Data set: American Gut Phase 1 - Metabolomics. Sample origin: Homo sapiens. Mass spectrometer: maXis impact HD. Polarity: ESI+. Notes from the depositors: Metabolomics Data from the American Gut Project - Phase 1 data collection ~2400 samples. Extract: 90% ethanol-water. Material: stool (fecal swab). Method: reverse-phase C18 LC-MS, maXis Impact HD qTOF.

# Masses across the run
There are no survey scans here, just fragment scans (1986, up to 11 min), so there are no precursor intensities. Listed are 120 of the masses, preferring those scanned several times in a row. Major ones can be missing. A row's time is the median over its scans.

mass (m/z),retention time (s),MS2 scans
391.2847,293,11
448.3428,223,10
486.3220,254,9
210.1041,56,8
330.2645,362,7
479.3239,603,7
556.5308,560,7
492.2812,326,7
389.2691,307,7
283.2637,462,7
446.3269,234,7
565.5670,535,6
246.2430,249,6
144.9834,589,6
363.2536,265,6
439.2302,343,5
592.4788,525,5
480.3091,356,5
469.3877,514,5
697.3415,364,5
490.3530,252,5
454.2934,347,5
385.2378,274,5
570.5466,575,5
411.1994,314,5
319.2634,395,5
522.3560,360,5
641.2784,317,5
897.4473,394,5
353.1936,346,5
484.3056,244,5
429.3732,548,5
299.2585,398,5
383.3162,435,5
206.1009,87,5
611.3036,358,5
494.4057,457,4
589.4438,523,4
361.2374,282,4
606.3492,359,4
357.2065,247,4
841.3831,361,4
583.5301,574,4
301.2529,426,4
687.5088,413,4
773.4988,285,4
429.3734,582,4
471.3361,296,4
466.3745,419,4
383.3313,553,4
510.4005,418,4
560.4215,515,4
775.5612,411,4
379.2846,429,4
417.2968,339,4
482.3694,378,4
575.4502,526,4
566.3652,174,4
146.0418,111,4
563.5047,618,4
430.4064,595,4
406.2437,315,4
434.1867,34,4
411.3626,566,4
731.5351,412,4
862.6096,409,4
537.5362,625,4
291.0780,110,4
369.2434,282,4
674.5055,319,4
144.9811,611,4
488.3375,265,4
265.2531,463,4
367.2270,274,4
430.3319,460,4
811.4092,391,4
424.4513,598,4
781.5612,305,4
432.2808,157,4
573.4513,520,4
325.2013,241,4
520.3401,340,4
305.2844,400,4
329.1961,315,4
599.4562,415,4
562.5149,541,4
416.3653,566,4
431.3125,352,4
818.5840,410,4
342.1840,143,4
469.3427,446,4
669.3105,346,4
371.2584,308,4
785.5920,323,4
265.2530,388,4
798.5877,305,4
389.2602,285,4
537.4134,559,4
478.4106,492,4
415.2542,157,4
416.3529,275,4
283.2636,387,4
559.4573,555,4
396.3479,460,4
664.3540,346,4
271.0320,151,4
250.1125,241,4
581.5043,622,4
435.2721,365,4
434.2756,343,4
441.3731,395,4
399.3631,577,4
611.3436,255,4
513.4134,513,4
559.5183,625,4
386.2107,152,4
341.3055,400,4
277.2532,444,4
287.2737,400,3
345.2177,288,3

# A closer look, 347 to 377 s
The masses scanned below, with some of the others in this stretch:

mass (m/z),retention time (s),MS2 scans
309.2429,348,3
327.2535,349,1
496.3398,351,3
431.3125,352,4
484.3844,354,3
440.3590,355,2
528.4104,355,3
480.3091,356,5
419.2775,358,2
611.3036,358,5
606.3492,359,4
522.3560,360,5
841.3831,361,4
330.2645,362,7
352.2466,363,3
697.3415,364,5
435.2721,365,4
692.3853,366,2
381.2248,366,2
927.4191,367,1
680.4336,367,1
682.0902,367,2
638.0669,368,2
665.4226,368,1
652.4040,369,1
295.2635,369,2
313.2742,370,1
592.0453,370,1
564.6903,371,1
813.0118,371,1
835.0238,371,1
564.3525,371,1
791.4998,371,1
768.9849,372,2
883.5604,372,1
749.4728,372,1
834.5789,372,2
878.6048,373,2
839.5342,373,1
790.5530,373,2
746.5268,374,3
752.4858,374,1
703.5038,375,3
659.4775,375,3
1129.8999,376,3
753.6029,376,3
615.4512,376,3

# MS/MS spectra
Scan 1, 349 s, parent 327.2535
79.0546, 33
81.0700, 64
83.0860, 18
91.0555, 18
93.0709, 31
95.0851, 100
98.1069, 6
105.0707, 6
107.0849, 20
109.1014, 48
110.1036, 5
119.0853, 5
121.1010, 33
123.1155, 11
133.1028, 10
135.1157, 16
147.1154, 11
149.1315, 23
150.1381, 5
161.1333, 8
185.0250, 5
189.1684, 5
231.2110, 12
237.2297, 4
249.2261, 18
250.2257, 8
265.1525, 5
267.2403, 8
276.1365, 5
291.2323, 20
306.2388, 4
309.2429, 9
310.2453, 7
Ion C19H35O4+, likely [M+H]+ of C19H34O4; structure open. Confidence 0.81. Likely class: Fatty Acyls.
Peaks: 79.0546 C6H7+; 81.0700 C6H9+; 83.0860 C6H11+; 91.0555 C7H7+; 93.0709 C7H9+; 95.0851 C7H11+; 105.0707 C8H9+; 107.0849 C8H11+; 109.1014 C8H13+; 119.0853 C9H11+; 121.1010 C9H13+; 161.1333 C12H17+; 231.2110 C17H27+; 291.2323 C19H31O2+; 309.2429 C19H33O3+

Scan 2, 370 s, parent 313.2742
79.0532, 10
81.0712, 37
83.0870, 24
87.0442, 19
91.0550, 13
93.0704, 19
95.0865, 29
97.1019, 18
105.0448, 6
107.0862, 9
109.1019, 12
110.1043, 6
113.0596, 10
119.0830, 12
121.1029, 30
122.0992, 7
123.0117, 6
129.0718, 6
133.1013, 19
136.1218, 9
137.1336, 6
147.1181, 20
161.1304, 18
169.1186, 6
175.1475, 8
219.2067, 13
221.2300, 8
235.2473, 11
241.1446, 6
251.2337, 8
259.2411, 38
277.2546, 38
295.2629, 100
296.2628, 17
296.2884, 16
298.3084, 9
Ion C19H37O3+, likely [M+H]+ of C19H36O3; structure open. Confidence 0.76.
Peaks: 87.0442 C4H7O2+; 91.0550 C7H7+; 93.0704 C7H9+; 95.0865 C7H11+; 97.1019 C7H13+; 107.0862 C8H11+; 109.1019 C8H13+; 113.0596 C6H9O2+; 133.1013 C10H13+; 137.1336 C10H17+; 147.1181 C11H15+; 277.2546 C19H33O+; 295.2629 C19H35O2+

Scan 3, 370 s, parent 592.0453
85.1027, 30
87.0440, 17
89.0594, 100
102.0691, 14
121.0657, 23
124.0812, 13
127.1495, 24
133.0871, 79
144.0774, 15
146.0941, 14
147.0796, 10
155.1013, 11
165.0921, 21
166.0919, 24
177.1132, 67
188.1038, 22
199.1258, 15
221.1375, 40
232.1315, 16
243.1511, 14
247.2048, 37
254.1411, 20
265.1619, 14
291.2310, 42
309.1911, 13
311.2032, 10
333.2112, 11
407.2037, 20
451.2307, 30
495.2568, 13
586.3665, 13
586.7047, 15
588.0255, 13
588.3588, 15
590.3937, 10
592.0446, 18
Small ions: 165.0921 C10H13O2+, 144.0774 C5H10N3O2+, 133.0871 C6H13O3+, 121.0657 C8H9O+, 89.0594 C4H9O2+, 87.0440 C4H7O2+. Often a marker: 133.0871 (polyethylene glycol unit), 89.0594 (polyethylene glycol unit); isomers are possible.

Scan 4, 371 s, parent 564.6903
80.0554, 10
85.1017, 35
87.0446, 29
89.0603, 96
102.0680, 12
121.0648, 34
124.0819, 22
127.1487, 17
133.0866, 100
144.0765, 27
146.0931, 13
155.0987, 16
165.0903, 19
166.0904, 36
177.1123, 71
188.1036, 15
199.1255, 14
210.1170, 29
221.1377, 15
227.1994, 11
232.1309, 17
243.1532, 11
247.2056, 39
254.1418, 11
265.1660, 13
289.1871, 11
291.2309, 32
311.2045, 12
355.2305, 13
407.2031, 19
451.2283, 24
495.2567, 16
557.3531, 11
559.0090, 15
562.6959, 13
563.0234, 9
Small ions: 144.0765 C5H10N3O2+, 133.0866 C6H13O3+, 127.1487 C9H19+, 89.0603 C4H9O2+, 87.0446 C4H7O2+, 85.1017 C6H13+. Often a marker: 133.0866 (polyethylene glycol unit), 89.0603 (polyethylene glycol unit); isomers are possible.

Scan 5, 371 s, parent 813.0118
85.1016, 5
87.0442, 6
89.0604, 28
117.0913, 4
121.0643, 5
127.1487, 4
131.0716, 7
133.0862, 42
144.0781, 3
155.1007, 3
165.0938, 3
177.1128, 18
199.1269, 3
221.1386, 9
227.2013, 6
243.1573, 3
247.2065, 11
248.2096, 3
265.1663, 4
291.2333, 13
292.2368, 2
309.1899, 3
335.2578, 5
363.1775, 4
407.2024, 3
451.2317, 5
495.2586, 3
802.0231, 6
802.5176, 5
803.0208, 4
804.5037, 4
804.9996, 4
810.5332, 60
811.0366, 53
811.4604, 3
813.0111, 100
Small ions: 127.1487 C9H19+, 117.0913 C6H13O2+, 89.0604 C4H9O2+, 87.0442 C4H7O2+, 85.1016 C6H13+. Often a marker: 89.0604 (polyethylene glycol unit); isomers are possible.

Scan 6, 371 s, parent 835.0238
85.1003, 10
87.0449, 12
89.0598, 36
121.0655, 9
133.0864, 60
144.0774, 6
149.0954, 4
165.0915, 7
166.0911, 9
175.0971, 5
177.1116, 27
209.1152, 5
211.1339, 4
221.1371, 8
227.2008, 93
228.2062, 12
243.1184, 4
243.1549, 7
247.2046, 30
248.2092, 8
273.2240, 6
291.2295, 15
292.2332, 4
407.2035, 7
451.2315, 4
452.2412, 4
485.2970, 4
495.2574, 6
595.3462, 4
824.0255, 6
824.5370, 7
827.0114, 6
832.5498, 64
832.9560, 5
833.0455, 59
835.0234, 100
Small ions: 144.0774 C5H10N3O2+, 133.0864 C6H13O3+, 121.0655 C8H9O+, 89.0598 C4H9O2+, 87.0449 C4H7O2+. Often a marker: 133.0864 (polyethylene glycol unit), 89.0598 (polyethylene glycol unit); isomers are possible.

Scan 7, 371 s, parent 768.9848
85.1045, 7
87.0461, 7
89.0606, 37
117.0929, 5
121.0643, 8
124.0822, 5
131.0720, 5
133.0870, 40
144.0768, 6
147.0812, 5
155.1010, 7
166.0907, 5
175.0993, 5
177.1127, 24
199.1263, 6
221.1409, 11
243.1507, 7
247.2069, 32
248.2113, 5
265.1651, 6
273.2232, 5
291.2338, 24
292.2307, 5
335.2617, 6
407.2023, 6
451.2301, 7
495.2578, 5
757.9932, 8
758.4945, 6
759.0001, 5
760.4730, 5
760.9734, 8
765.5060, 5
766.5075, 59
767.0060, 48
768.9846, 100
Small ions: 144.0768 C5H10N3O2+, 133.0870 C6H13O3+, 89.0606 C4H9O2+. Often a marker: 133.0870 (polyethylene glycol unit), 89.0606 (polyethylene glycol unit); isomers are possible.

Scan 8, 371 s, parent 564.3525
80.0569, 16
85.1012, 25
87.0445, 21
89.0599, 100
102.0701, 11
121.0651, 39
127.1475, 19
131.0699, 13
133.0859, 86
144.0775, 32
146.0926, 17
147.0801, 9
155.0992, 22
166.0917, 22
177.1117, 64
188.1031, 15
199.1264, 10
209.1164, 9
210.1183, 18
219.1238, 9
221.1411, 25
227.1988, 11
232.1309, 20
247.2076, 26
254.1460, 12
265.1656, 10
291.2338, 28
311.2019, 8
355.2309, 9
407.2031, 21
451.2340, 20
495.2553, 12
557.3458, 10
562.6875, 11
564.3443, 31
Small ions: 146.0926 C5H12N3O2+, 121.0651 C8H9O+, 89.0599 C4H9O2+, 87.0445 C4H7O2+, 85.1012 C6H13+. Often a marker: 89.0599 (polyethylene glycol unit); isomers are possible.

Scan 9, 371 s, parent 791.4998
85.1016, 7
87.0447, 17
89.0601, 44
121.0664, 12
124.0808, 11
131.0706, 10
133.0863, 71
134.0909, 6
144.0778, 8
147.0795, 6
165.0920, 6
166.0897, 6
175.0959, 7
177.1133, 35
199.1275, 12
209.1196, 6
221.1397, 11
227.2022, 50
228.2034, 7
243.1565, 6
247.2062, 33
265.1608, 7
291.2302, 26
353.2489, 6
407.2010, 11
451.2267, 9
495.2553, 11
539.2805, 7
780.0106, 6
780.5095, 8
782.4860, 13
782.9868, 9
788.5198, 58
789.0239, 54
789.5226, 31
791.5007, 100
Small ions: 165.0920 C10H13O2+, 133.0863 C6H13O3+, 131.0706 C6H11O3+, 89.0601 C4H9O2+, 87.0447 C4H7O2+, 85.1016 C6H13+. Often a marker: 133.0863 (polyethylene glycol unit), 89.0601 (polyethylene glycol unit); isomers are possible.

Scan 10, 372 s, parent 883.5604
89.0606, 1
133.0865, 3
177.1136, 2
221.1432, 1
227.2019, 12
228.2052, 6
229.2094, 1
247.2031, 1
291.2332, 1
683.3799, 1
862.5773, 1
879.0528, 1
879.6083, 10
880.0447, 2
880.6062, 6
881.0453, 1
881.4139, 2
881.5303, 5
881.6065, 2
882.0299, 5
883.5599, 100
Tentatively CCCCCCCCCCCC(=O)OCCOCCOCCOCCOCCOCCOCCOCCOCCOCCOCCOCCOCCOCCOCCO or a related isomer (C42H84O17, [M+Na]+).

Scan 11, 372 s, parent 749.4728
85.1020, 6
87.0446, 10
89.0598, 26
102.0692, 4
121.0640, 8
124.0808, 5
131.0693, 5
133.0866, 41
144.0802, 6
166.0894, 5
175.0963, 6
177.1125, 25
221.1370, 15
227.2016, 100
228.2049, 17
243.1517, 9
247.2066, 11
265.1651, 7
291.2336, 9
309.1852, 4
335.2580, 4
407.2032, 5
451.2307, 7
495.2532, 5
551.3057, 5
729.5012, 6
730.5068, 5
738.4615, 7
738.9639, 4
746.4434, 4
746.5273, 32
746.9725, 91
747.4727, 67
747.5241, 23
Small ions: 133.0866 C6H13O3+, 89.0598 C4H9O2+, 87.0446 C4H7O2+, 85.1020 C6H13+. Often a marker: 133.0866 (polyethylene glycol unit), 89.0598 (polyethylene glycol unit); isomers are possible.

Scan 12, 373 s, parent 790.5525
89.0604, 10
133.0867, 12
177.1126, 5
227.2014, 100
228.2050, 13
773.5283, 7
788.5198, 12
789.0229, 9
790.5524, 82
[M+NH4]+ of C38H76O15; probably CCCCCCCCCCCC(=O)OCCOCCOCCOCCOCCOCCOCCOCCOCCOCCOCCOCCOCCO or a near isomer. Confidence 0.74. Likely class: Fatty Acyls.
Peaks: 89.0604 C4H9O2+; 133.0867 C6H13O3+; 177.1126 C8H17O4+; 227.2014 C14H27O2+; 773.5283 C38H77O15+; 790.5524 C38H80NO15+ precursor

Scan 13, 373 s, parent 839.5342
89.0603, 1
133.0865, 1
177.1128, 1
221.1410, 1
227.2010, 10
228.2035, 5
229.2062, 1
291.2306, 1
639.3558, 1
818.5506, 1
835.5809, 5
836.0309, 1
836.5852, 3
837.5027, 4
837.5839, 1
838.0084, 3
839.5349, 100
Tentatively CCCCCCCCCCCC(=O)OCCOCCOCCOCCOCCOCCOCCOCCOCCOCCOCCOCCOCCOCCO or a related isomer (C40H80O16, [M+Na]+).

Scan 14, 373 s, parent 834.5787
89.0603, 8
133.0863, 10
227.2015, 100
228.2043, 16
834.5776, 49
Comes out with scan 13, and together they fit one molecule, C40H80O16, as [M+Na]+ there and [M+NH4]+ here. [M+NH4]+ of C40H80O16; probably CCCCCCCCCCCC(=O)OCCOCCOCCOCCOCCOCCOCCOCCOCCOCCOCCOCCOCCOCCO or a near isomer. Confidence 0.76. Likely class: Fatty Acyls.
Peaks: 89.0603 C4H9O2+; 133.0863 C6H13O3+; 227.2015 C14H27O2+; 834.5776 C40H84NO16+ precursor

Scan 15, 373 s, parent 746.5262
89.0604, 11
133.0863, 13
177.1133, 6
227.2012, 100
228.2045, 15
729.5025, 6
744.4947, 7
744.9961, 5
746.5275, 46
[M+NH4]+ of C36H72O14; probably CCCCCCCCCCCC(=O)OCCOCCOCCOCCOCCOCCOCCOCCOCCOCCOCCOCCO or a near isomer. Confidence 0.72. Likely class: Fatty Acyls.
Peaks: 89.0604 C4H9O2+; 133.0863 C6H13O3+; 177.1133 C8H17O4+; 227.2012 C14H27O2+; 729.5025 C36H73O14+; 746.5275 C36H76NO14+ precursor

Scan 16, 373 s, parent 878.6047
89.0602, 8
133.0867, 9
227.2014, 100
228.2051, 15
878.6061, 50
Elutes with scan 10, and together they fit one molecule, C42H84O17, as [M+Na]+ there and [M+NH4]+ here. [M+NH4]+ of C42H84O17; probably CCCCCCCCCCCC(=O)OCCOCCOCCOCCOCCOCCOCCOCCOCCOCCOCCOCCOCCOCCOCCO or a near isomer. Confidence 0.76. Likely class: Fatty Acyls.
Peaks: 89.0602 C4H9O2+; 133.0867 C6H13O3+; 227.2014 C14H27O2+; 878.6061 C42H88NO17+ precursor

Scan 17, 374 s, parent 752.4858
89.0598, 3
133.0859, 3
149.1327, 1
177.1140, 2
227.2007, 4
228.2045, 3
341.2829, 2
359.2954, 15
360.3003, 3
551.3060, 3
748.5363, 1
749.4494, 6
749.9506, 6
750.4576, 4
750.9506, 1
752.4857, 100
Small ions: 149.1327 C11H17+, 89.0598 C4H9O2+. Often a marker: 89.0598 (polyethylene glycol unit); isomers are possible.

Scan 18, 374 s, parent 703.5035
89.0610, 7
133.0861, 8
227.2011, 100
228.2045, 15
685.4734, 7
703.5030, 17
Ion C34H72NO13+, likely [M+NH4]+ of C34H68O13; structure open. What was isolated is the M+1 isotope of that ion. Confidence 0.82.

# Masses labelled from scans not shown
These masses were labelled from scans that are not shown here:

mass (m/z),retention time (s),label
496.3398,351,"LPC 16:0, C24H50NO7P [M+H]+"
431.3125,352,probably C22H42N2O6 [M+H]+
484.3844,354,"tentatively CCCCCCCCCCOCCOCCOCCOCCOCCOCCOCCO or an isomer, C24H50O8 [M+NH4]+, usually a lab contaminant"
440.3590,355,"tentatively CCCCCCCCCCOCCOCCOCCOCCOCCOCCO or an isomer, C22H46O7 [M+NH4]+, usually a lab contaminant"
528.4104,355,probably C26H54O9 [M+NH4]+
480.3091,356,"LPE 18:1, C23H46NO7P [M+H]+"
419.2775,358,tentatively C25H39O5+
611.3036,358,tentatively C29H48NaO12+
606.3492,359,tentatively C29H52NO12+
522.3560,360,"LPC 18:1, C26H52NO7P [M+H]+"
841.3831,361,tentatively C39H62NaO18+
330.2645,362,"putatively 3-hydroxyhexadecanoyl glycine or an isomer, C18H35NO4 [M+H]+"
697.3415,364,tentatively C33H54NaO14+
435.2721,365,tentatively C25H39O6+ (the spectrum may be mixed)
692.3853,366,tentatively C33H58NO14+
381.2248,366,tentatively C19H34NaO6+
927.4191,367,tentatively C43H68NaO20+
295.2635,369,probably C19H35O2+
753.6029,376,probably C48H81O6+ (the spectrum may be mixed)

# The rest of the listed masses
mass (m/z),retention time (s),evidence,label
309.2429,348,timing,probably [M+H-H2O]+ of the molecule that gives 327.2535 (C19H34O4)
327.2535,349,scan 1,probably C19H34O4 [M+H]+
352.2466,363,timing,probably [M+Na]+ of the molecule that gives 330.2645 (putatively 3-hydroxyhexadecanoyl glycine or an isomer)
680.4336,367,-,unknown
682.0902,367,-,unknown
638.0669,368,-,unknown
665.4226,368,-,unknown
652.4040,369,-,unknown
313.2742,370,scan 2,probably C19H36O3 [M+H]+
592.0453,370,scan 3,unknown
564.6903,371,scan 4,unknown
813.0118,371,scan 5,unknown
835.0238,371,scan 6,unknown
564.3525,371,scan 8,unknown
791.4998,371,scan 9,unknown
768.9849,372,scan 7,unknown
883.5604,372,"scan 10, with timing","probably [M+Na]+ of the molecule that gives 878.6048 (C42H84O17), usually a lab contaminant"
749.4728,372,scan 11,unknown
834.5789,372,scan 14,"likely CCCCCCCCCCCC(=O)OCCOCCOCCOCCOCCOCCOCCOCCOCCOCCOCCOCCOCCOCCO or an isomer, C40H80O16 [M+NH4]+, usually a lab contaminant"
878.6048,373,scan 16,"likely CCCCCCCCCCCC(=O)OCCOCCOCCOCCOCCOCCOCCOCCOCCOCCOCCOCCOCCOCCOCCO or an isomer, C42H84O17 [M+NH4]+, usually a lab contaminant"
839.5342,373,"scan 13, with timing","probably [M+Na]+ of the molecule that gives 834.5789 (C40H80O16), usually a lab contaminant"
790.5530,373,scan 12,"likely CCCCCCCCCCCC(=O)OCCOCCOCCOCCOCCOCCOCCOCCOCCOCCOCCOCCOCCO or an isomer, C38H76O15 [M+NH4]+, usually a lab contaminant"
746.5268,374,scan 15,"likely CCCCCCCCCCCC(=O)OCCOCCOCCOCCOCCOCCOCCOCCOCCOCCOCCOCCO or an isomer, C36H72O14 [M+NH4]+, usually a lab contaminant"
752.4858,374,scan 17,unknown
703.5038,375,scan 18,"perhaps an isotope peak of C34H72NO13+, in a PEG-type series, so probably a contaminant"
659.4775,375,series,"probably an ethoxylated polymer, one of a series 44.026 Da apart in neutral mass"
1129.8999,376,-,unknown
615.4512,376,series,"probably an ethoxylated polymer, one of a series 44.026 Da apart in neutral mass"

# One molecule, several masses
- At 349 s, 2 masses probably come from one molecule, C19H34O4: 327.2535 [M+H]+ and 309.2429 [M+H-H2O]+.
- At 362 s, 2 masses probably come from one molecule, putatively 3-hydroxyhexadecanoyl glycine or an isomer (C18H35NO4): 330.2645 [M+H]+ and 352.2466 [M+Na]+.
- At 372 s, 2 masses probably come from one molecule, likely CCCCCCCCCCCC(=O)OCCOCCOCCOCCOCCOCCOCCOCCOCCOCCOCCOCCOCCOCCO or an isomer (C40H80O16), usually a lab contaminant: 834.5789 [M+NH4]+ and 839.5342 [M+Na]+.
- At 373 s, 2 masses probably come from one molecule, likely CCCCCCCCCCCC(=O)OCCOCCOCCOCCOCCOCCOCCOCCOCCOCCOCCOCCOCCOCCOCCO or an isomer (C42H84O17), usually a lab contaminant: 878.6048 [M+NH4]+ and 883.5604 [M+Na]+.